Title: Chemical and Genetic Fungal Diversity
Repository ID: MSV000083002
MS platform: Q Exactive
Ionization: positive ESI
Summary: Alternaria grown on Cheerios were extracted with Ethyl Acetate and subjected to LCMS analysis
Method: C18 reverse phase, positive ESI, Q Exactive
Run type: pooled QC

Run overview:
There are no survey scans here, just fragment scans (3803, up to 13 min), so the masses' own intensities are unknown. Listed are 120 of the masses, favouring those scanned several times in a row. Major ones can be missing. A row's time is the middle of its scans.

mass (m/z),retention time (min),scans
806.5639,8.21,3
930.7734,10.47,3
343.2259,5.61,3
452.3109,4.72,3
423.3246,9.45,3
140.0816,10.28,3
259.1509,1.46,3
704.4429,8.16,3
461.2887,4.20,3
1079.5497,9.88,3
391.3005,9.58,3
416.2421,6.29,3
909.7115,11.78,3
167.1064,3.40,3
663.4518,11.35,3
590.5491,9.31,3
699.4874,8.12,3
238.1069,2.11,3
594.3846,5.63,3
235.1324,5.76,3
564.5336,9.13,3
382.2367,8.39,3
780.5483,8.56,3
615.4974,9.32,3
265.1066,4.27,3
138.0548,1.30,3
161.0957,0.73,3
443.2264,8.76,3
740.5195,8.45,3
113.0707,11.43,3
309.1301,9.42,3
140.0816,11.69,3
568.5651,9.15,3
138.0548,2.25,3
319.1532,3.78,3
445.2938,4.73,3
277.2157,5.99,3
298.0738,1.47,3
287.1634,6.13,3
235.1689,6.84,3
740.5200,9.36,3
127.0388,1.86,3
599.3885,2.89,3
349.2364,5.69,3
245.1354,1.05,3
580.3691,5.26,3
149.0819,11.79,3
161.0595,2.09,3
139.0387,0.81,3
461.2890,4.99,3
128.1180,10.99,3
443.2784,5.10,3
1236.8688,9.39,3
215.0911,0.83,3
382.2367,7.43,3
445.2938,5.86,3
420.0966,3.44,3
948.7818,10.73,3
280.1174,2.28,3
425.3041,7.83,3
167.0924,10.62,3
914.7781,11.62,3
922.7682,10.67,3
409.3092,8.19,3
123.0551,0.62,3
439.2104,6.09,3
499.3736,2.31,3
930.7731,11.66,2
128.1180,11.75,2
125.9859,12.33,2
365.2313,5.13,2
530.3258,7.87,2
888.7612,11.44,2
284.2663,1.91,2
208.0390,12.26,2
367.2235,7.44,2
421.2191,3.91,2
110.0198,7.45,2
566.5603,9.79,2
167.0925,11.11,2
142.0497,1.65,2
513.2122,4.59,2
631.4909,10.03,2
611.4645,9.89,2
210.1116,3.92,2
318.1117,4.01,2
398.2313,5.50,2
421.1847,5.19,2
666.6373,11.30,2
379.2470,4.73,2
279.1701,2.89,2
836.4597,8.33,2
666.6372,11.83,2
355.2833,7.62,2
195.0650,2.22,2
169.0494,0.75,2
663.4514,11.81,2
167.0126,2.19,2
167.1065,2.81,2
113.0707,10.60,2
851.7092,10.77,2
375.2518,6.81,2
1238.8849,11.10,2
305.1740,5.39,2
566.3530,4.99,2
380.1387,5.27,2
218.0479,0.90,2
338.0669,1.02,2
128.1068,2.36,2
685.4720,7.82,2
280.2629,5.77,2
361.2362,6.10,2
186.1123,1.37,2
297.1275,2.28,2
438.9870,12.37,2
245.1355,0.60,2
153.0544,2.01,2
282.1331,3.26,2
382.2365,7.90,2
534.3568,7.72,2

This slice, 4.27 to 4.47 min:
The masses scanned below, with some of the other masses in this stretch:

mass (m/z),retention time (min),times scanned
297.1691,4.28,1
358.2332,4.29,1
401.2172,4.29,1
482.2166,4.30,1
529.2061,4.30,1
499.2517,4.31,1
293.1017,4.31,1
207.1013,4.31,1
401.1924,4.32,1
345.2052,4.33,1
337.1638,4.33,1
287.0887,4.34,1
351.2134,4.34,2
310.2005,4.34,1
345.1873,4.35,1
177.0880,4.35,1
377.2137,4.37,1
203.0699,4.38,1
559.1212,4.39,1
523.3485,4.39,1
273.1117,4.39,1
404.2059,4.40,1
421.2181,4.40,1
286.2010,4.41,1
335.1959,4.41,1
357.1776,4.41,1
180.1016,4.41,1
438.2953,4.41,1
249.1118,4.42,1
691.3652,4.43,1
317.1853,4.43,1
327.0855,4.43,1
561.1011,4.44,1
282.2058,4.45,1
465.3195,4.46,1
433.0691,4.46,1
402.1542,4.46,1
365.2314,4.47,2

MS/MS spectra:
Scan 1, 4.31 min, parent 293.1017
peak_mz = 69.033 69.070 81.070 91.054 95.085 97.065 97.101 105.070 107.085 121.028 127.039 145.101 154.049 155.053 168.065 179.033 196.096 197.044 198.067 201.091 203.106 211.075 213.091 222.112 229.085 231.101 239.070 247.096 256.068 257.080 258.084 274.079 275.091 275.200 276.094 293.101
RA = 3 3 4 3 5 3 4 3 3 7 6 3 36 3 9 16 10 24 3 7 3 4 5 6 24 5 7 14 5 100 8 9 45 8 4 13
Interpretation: C15H17O6+; most likely C15H16O6 as [M+H]+. No structure assigned. Estimated probability 0.97.
Fragment ions:
- 81.070 C6H9+
- 95.085 C7H11+
- 97.101 C7H13+
- 121.028 C7H5O2+
- 127.039 C6H7O3+
- 179.033 C9H7O4+
- 197.044 C9H9O5+ loss of C6H8O
- 201.091 C13H13O2+ loss of C2H4O4
- 213.091 C14H13O2+ loss of CH4O4
- 229.085 C14H13O3+ loss of CH2O2 + H2O
- 231.101 C14H15O3+ loss of CH2O3
- 239.070 C15H11O3+ loss of 3 H2O
- 247.096 C14H15O4+ loss of CH2O2
- 257.080 C15H13O4+ loss of 2 H2O
- 275.091 C15H15O5+ loss of H2O
- 293.101 precursor
Chance of each structure for C15H16O6 [M+H]+:
- 28% Altenuene, COc1cc(O)c2c(c1)C1=CC(O)C(O)CC1(C)OC2=O
- 72% not listed

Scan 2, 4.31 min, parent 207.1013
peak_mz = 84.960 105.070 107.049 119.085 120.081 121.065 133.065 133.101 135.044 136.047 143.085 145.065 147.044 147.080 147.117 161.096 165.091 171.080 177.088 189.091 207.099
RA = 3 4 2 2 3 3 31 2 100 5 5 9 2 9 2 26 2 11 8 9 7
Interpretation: Composition C12H15O3+; not identified further. Estimated probability 1.00.
Fragment ions:
- 133.065 C9H9O+ loss of C3H6O2
- 135.044 C8H7O2+ loss of C4H8O
- 143.085 C11H11+ loss of CH2O2 + H2O
- 145.065 C10H9O+ loss of C2H6O2
- 147.080 C10H11O+ loss of C2H4O2
- 161.096 C11H13O+ loss of CH2O2
- 171.080 C12H11O+ loss of 2 H2O
- 189.091 C12H13O2+ loss of H2O
- 207.099 precursor

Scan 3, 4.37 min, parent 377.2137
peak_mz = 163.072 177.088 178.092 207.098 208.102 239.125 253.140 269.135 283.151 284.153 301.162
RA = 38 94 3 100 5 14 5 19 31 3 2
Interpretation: Level 2: C14H28N6O6 | [M+H]+ | COCN(CO)c1nc(N(COC)COC)nc(N(COC)COC)n1.
Fragment ions:
- 163.072 C6H7N6+
- 177.088 C7H9N6+
- 207.098 C8H11N6O+
- 283.151 C11H19N6O3+
- 301.162 C11H21N6O4+ loss of C3H8O2

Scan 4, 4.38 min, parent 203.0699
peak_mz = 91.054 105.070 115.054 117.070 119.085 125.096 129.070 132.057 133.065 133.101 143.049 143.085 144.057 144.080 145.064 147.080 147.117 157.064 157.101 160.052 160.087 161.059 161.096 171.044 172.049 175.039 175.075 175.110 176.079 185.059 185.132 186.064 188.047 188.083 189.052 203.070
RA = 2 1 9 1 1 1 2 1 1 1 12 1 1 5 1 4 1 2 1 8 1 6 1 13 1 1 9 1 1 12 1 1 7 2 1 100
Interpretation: Composition C12H11O3+; not identified further. Estimated probability 1.00.
Fragment ions:
- 91.054 C7H7+
- 105.070 C8H9+ loss of C4H2O3
- 115.054 C9H7+ loss of C3H4O3
- 117.070 C9H9+ loss of C3H2O3
- 119.085 C9H11+ loss of C3O3
- 129.070 C10H9+ loss of C2H2O3
- 133.065 C9H9O+ loss of C3H2O2
- 143.049 C10H7O+ loss of C2H4O2
- 145.064 C10H9O+ loss of C2H2O2
- 147.080 C10H11O+ loss of C2O2
- 157.064 C11H9O+ loss of CH2O2
- 160.052 C10H8O2+•
- 161.059 C10H9O2+ loss of C2H2O
- 171.044 C11H7O2+ loss of CH4O
- 175.039 C10H7O3+ loss of C2H4
- 175.075 C11H11O2+ loss of CO
- 185.059 C12H9O2+ loss of H2O
- 188.047 C11H8O3+•
- 203.070 precursor

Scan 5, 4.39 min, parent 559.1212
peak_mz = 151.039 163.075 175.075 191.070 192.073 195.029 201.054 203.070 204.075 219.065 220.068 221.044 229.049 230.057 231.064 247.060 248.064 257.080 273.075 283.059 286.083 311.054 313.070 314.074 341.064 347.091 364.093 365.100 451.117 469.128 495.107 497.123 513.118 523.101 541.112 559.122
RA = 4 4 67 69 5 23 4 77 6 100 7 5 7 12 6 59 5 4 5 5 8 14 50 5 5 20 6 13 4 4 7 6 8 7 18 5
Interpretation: Composition C30H23O11+; not identified further. Estimated probability 0.95.
Fragment ions:
- 151.039 C8H7O3+
- 175.075 C11H11O2+
- 191.070 C11H11O3+
- 195.029 C9H7O5+
- 203.070 C12H11O3+
- 219.065 C12H11O4+
- 221.044 C11H9O5+
- 229.049 C13H9O4+
- 230.057 C13H10O4+•
- 231.064 C13H11O4+
- 247.060 C13H11O5+
- 257.080 C15H13O4+
- 273.075 C15H13O5+
- 283.059 C16H11O5+
- 311.054 C17H11O6+
- 313.070 C17H13O6+
- 341.064 C18H13O7+
- 347.091 C21H15O5+
- 365.100 C21H17O6+
- 451.117 C28H19O6+
- 495.107 C29H19O8+ loss of CH2O2 + H2O
- 497.123 C29H21O8+ loss of CH2O3
- 513.118 C29H21O9+ loss of CH2O2
- 523.101 C30H19O9+ loss of 2 H2O
- 541.112 C30H21O10+ loss of H2O
- 559.122 precursor

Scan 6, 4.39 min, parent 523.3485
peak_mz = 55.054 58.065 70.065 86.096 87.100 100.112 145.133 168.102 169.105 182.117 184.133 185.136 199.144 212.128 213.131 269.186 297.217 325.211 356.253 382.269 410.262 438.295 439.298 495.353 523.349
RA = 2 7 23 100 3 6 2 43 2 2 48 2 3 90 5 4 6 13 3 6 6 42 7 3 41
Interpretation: C27H47N4O6+; most likely C27H46N4O6 as [M+H]+. No structure assigned. Estimated probability 0.97.
Fragment ions:
- 58.065 C3H8N+
- 70.065 C4H8N+
- 86.096 C5H12N+
- 100.112 C6H14N+
- 168.102 C9H14NO2+
- 184.133 C10H18NO2+
- 212.128 C11H18NO3+
- 297.217 C16H29N2O3+
- 325.211 C17H29N2O4+
- 382.269 C20H36N3O4+
- 438.295 C23H40N3O5+ loss of C4H7NO
- 523.349 precursor

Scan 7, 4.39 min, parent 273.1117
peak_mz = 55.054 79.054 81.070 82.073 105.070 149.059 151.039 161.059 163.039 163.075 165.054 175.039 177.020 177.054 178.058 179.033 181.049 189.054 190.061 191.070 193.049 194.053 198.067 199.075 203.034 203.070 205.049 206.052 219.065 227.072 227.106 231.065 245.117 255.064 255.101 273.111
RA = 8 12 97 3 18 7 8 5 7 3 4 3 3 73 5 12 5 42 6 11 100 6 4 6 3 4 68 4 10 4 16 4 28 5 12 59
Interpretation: Composition C16H17O4+; not identified further. Estimated probability 1.00.
Fragment ions:
- 55.054 C4H7+
- 79.054 C6H7+
- 81.070 C6H9+
- 105.070 C8H9+
- 149.059 C9H9O2+
- 151.039 C8H7O3+
- 161.059 C10H9O2+
- 163.039 C9H7O3+
- 177.054 C10H9O3+ loss of C6H8O
- 179.033 C9H7O4+ loss of C7H10
- 181.049 C9H9O4+ loss of C7H8
- 189.054 C11H9O3+ loss of C5H8O
- 191.070 C11H11O3+ loss of C5H6O
- 193.049 C10H9O4+ loss of C6H8
- 199.075 C13H11O2+ loss of C3H6O2
- 203.070 C12H11O3+ loss of C4H6O
- 205.049 C11H9O4+ loss of C5H8
- 219.065 C12H11O4+ loss of C4H6
- 227.106 C15H15O2+ loss of CH2O2
- 231.065 C13H11O4+ loss of C3H6
- 245.117 C15H17O3+ loss of CO
- 255.101 C16H15O3+ loss of H2O
- 273.111 precursor

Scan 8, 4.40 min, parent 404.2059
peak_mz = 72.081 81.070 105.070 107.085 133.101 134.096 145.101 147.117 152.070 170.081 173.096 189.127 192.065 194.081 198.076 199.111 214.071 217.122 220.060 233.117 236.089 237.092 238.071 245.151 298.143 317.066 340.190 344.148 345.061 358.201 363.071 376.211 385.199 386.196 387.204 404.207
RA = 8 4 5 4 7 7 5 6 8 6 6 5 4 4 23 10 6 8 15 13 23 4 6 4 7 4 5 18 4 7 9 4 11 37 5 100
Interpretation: C22H30NO6+; most likely C22H29NO6 as [M+H]+. No structure assigned. Estimated probability 0.94.
Fragment ions:
- 72.081 C4H10N+
- 81.070 C6H9+
- 105.070 C8H9+
- 107.085 C8H11+
- 133.101 C10H13+
- 134.096 C9H12N+
- 145.101 C11H13+
- 147.117 C11H15+
- 152.070 C8H10NO2+
- 170.081 C8H12NO3+
- 173.096 C12H13O+
- 189.127 C13H17O+
- 192.065 C10H10NO3+
- 194.081 C10H12NO3+
- 198.076 C9H12NO4+
- 199.111 C14H15O+
- 214.071 C9H12NO5+
- 217.122 C14H17O2+
- 220.060 C11H10NO4+
- 233.117 C14H17O3+
- 238.071 C11H12NO5+
- 298.143 C18H20NO3+
- 340.190 C21H26NO3+ loss of CH2O2 + H2O
- 344.148 C19H22NO5+ loss of C3H8O
- 358.201 C21H28NO4+ loss of CH2O2
- 376.211 C21H30NO5+ loss of CO
- 386.196 C22H28NO5+ loss of H2O
- 387.204 C22H29NO5+•
- 404.207 precursor

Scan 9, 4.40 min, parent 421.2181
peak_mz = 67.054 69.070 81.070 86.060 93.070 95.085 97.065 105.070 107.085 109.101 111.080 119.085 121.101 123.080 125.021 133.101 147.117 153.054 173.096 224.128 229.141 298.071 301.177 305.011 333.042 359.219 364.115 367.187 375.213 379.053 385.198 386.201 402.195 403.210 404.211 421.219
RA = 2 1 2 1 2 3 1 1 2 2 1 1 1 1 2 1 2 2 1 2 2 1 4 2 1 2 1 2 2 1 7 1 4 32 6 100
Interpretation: C21H34NaO7+; most likely C21H34O7 as [M+Na]+. No structure assigned. Estimated probability 0.98.
Fragment ions:
- 67.054 C5H7+
- 69.070 C5H9+
- 81.070 C6H9+
- 93.070 C7H9+
- 95.085 C7H11+
- 105.070 C8H9+
- 107.085 C8H11+
- 109.101 C8H13+
- 111.080 C7H11O+
- 119.085 C9H11+
- 121.101 C9H13+
- 125.021 C4H6NaO3+
- 133.101 C10H13+
- 147.117 C11H15+
- 153.054 C8H9O3+
- 229.141 C10H22NaO4+
- 301.177 C17H26NaO3+
- 359.219 C20H32NaO4+ loss of CH2O3
- 375.213 C20H32NaO5+ loss of CH2O2
- 403.210 C21H32NaO6+ loss of H2O
- 421.219 precursor

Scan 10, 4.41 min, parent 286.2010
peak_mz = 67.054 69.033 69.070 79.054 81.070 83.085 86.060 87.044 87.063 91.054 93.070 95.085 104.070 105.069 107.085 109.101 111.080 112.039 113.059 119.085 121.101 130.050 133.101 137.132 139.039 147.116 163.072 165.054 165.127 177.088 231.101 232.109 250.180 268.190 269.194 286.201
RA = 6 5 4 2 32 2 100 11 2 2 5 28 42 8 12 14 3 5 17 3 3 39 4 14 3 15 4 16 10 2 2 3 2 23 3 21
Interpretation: Composition C15H28NO4+; not identified further. Estimated probability 1.00. Likely class: Carboxylic acids and derivatives.
Fragment ions:
- 67.054 C5H7+
- 69.033 C4H5O+
- 69.070 C5H9+
- 81.070 C6H9+
- 86.060 C4H8NO+
- 87.044 C4H7O2+
- 93.070 C7H9+
- 95.085 C7H11+
- 104.070 C4H10NO2+
- 105.069 C8H9+
- 107.085 C8H11+
- 109.101 C8H13+
- 112.039 C5H6NO2+
- 113.059 C6H9O2+
- 130.050 C5H8NO3+
- 137.132 C10H17+
- 147.116 C11H15+
- 165.127 C11H17O+
- 268.190 C15H26NO3+ loss of H2O
- 286.201 precursor

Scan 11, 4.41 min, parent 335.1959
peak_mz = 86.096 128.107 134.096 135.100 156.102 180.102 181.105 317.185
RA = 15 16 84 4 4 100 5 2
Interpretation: C18H27N2O4+; most likely C18H26N2O4 as [M+H]+. No structure assigned. Estimated probability 1.00.
Fragment ions:
- 86.096 C5H12N+
- 128.107 C7H14NO+
- 134.096 C9H12N+
- 180.102 C10H14NO2+
Chance of each structure for C18H26N2O4 [M+H]+:
- 24% Simplicilliumtide H, CCC(C)C(NC(C)=O)C(=O)N(C)C(Cc1ccccc1)C(=O)O
- 6% CC(=O)NC(CC(C)C)C(=O)N(C)C(Cc1ccccc1)C(=O)O (in silico)
- 70% not listed

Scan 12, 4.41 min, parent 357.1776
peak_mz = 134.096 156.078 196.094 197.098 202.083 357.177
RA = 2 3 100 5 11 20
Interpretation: Comes out with scan 11, and together they fit one molecule, C18H26N2O4, as [M+H]+ there and [M+Na]+ here. So this ion is probably C18H26N2NaO4+.
Fragment ions:
- 196.094 C8H15NNaO3+
- 202.083 C10H13NNaO2+
- 357.177 precursor
Chance of each structure for C18H26N2O4 [M+Na]+:
- 28% Simplicilliumtide H, CCC(C)C(NC(C)=O)C(=O)N(C)C(Cc1ccccc1)C(=O)O
- 10% CC(=O)NC(CC(C)C)C(=O)N(C)C(Cc1ccccc1)C(=O)O (in silico)
- 6% CC(NC(=O)C(C)(C)C)C(=O)N(C)C(Cc1ccccc1)C(=O)O
- 56% not listed

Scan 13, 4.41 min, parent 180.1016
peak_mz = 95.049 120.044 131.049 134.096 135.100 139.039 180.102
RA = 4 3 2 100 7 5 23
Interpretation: Composition C10H14NO2+; not identified further. May be an in-source fragment. Estimated probability 1.00.
Fragment ions:
- 95.049 C6H7O+ loss of C4H7NO
- 134.096 C9H12N+ loss of CH2O2
- 180.102 precursor

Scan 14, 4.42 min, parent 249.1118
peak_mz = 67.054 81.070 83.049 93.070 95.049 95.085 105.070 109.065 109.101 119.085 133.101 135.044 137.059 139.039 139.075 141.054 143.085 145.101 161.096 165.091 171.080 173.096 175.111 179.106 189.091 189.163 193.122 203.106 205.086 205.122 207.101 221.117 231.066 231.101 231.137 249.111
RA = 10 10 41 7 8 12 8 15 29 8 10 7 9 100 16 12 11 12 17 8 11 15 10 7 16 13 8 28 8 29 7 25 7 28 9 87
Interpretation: Composition C14H17O4+; not identified further. Estimated probability 1.00.
Fragment ions:
- 67.054 C5H7+
- 81.070 C6H9+
- 83.049 C5H7O+
- 93.070 C7H9+
- 95.049 C6H7O+
- 95.085 C7H11+
- 105.070 C8H9+
- 109.065 C7H9O+
- 109.101 C8H13+
- 119.085 C9H11+
- 133.101 C10H13+
- 135.044 C8H7O2+
- 137.059 C8H9O2+
- 139.039 C7H7O3+
- 139.075 C8H11O2+
- 141.054 C7H9O3+
- 143.085 C11H11+
- 145.101 C11H13+
- 161.096 C11H13O+ loss of C3H4O3
- 165.091 C10H13O2+ loss of C4H4O2
- 171.080 C12H11O+ loss of C2H6O3
- 173.096 C12H13O+ loss of C2H4O3
- 175.111 C12H15O+ loss of C2H2O3
- 179.106 C11H15O2+ loss of C3H2O2
- 189.091 C12H13O2+ loss of C2H4O2
- 193.122 C12H17O2+ loss of C2O2
- 203.106 C13H15O2+ loss of CH2O2
- 205.086 C12H13O3+ loss of C2H4O
- 205.122 C13H17O2+ loss of CO2
- 207.101 C12H15O3+ loss of C2H2O
- 221.117 C13H17O3+ loss of CO
- 231.101 C14H15O3+ loss of H2O
- 249.111 precursor

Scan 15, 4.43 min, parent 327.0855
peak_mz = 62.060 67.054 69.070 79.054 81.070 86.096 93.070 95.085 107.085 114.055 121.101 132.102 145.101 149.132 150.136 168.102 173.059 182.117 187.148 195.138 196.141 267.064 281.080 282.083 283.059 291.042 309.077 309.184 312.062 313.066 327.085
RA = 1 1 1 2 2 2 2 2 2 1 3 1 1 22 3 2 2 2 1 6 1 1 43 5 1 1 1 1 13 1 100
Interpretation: C18H15O6+; most likely C18H14O6 as [M+H]+. No structure assigned. Estimated probability 0.98.
Fragment ions:
- 81.070 C6H9+
- 93.070 C7H9+
- 173.059 C11H9O2+
- 281.080 C17H13O4+ loss of CH2O2
- 312.062 C17H12O6+•
- 327.085 precursor

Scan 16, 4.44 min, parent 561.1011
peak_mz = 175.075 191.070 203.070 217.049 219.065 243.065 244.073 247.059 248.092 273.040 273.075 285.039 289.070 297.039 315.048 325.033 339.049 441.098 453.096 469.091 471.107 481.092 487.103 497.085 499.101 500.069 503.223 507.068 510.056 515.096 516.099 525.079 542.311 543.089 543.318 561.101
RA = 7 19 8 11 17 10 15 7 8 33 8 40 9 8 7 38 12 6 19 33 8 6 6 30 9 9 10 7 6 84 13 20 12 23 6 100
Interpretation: C29H21O12+; most likely C29H20O12 as [M+H]+. No structure assigned. Estimated probability 0.99.
Fragment ions:
- 175.075 C11H11O2+
- 191.070 C11H11O3+
- 203.070 C12H11O3+
- 217.049 C12H9O4+
- 219.065 C12H11O4+
- 243.065 C14H11O4+
- 244.073 C14H12O4+•
- 247.059 C13H11O5+
- 273.040 C14H9O6+
- 273.075 C15H13O5+
- 285.039 C15H9O6+
- 289.070 C15H13O6+
- 297.039 C16H9O6+
- 325.033 C17H9O7+
- 339.049 C18H11O7+
- 453.096 C27H17O7+
- 469.091 C27H17O8+ loss of C2H4O4
- 471.107 C27H19O8+ loss of C2H2O4
- 481.092 C28H17O8+ loss of CH4O4
- 487.103 C27H19O9+ loss of C2H2O3
- 497.085 C28H17O9+ loss of CH2O2 + H2O
- 499.101 C28H19O9+ loss of CH2O3
- 515.096 C28H19O10+ loss of CH2O2
- 525.079 C29H17O10+ loss of 2 H2O
- 543.089 C29H19O11+ loss of H2O
- 561.101 precursor
Chance of each structure for C29H20O12 [M+H]+:
- 11% Alternarlactone B, COc1cc(O)c2c(c1)C1=CC(=O)C3(O)Oc4c(O)cc5oc(=O)c6c(O)cc(OC)cc6c5c4C3C1(C)OC2=O
- 5% Verrulactone E, COc1cc(O)c2c(c1)C1=CC(=O)C3(O)c4c(OC)cc(O)c5c(=O)oc6cc(O)c(O)c(c6c45)C3C1(C)OC2=O
- 84% not listed

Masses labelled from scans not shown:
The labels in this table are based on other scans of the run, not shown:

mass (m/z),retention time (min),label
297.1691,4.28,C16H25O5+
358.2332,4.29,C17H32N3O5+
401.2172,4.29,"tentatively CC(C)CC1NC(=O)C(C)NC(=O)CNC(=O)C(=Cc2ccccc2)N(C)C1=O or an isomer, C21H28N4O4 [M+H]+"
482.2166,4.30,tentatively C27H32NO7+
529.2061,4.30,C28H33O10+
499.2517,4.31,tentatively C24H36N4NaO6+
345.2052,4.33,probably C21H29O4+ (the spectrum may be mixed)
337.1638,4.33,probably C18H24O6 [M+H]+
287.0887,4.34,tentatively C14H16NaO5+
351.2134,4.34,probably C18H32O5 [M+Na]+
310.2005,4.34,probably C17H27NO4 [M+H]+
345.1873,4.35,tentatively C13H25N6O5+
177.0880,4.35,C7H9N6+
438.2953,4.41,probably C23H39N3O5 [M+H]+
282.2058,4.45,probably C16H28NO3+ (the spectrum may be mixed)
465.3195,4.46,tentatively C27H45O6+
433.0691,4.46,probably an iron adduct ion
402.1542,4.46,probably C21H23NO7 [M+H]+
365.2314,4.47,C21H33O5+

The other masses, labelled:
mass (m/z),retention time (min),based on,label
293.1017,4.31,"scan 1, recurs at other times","probably C15H16O6 [M+H]+ (perhaps background, or a peak's tail)"
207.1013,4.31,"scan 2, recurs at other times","C12H15O3+ (perhaps background, or a peak's tail)"
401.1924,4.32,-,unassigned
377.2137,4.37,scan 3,"putatively COCN(CO)c1nc(N(COC)COC)nc(N(COC)COC)n1, C14H28N6O6 [M+H]+, usually a lab contaminant"
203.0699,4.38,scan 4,C12H11O3+
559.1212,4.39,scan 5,C30H23O11+
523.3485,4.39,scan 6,probably C27H46N4O6 [M+H]+
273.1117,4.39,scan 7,C16H17O4+
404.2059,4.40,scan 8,probably C22H29NO6 [M+H]+
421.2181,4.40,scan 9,probably C21H34O7 [M+Na]+
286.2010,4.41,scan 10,C15H28NO4+
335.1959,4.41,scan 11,probably C18H26N2O4 [M+H]+
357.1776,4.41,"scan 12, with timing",probably [M+Na]+ of the molecule that gives 335.1959 (C18H26N2O4)
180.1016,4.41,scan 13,C10H14NO2+
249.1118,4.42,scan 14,C14H17O4+
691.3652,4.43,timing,probably [2M+Na]+ of the molecule that gives 335.1959 (C18H26N2O4)
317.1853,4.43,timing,probably [M+H-H2O]+ of the molecule that gives 335.1959 (C18H26N2O4)
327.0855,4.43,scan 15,probably C18H14O6 [M+H]+
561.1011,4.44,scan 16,probably C29H20O12 [M+H]+

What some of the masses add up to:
- At 4.41 min, 4 masses probably come from one molecule, C18H26N2O4: 335.1959 [M+H]+, 357.1776 [M+Na]+, 317.1853 [M+H-H2O]+ and 691.3652 [2M+Na]+.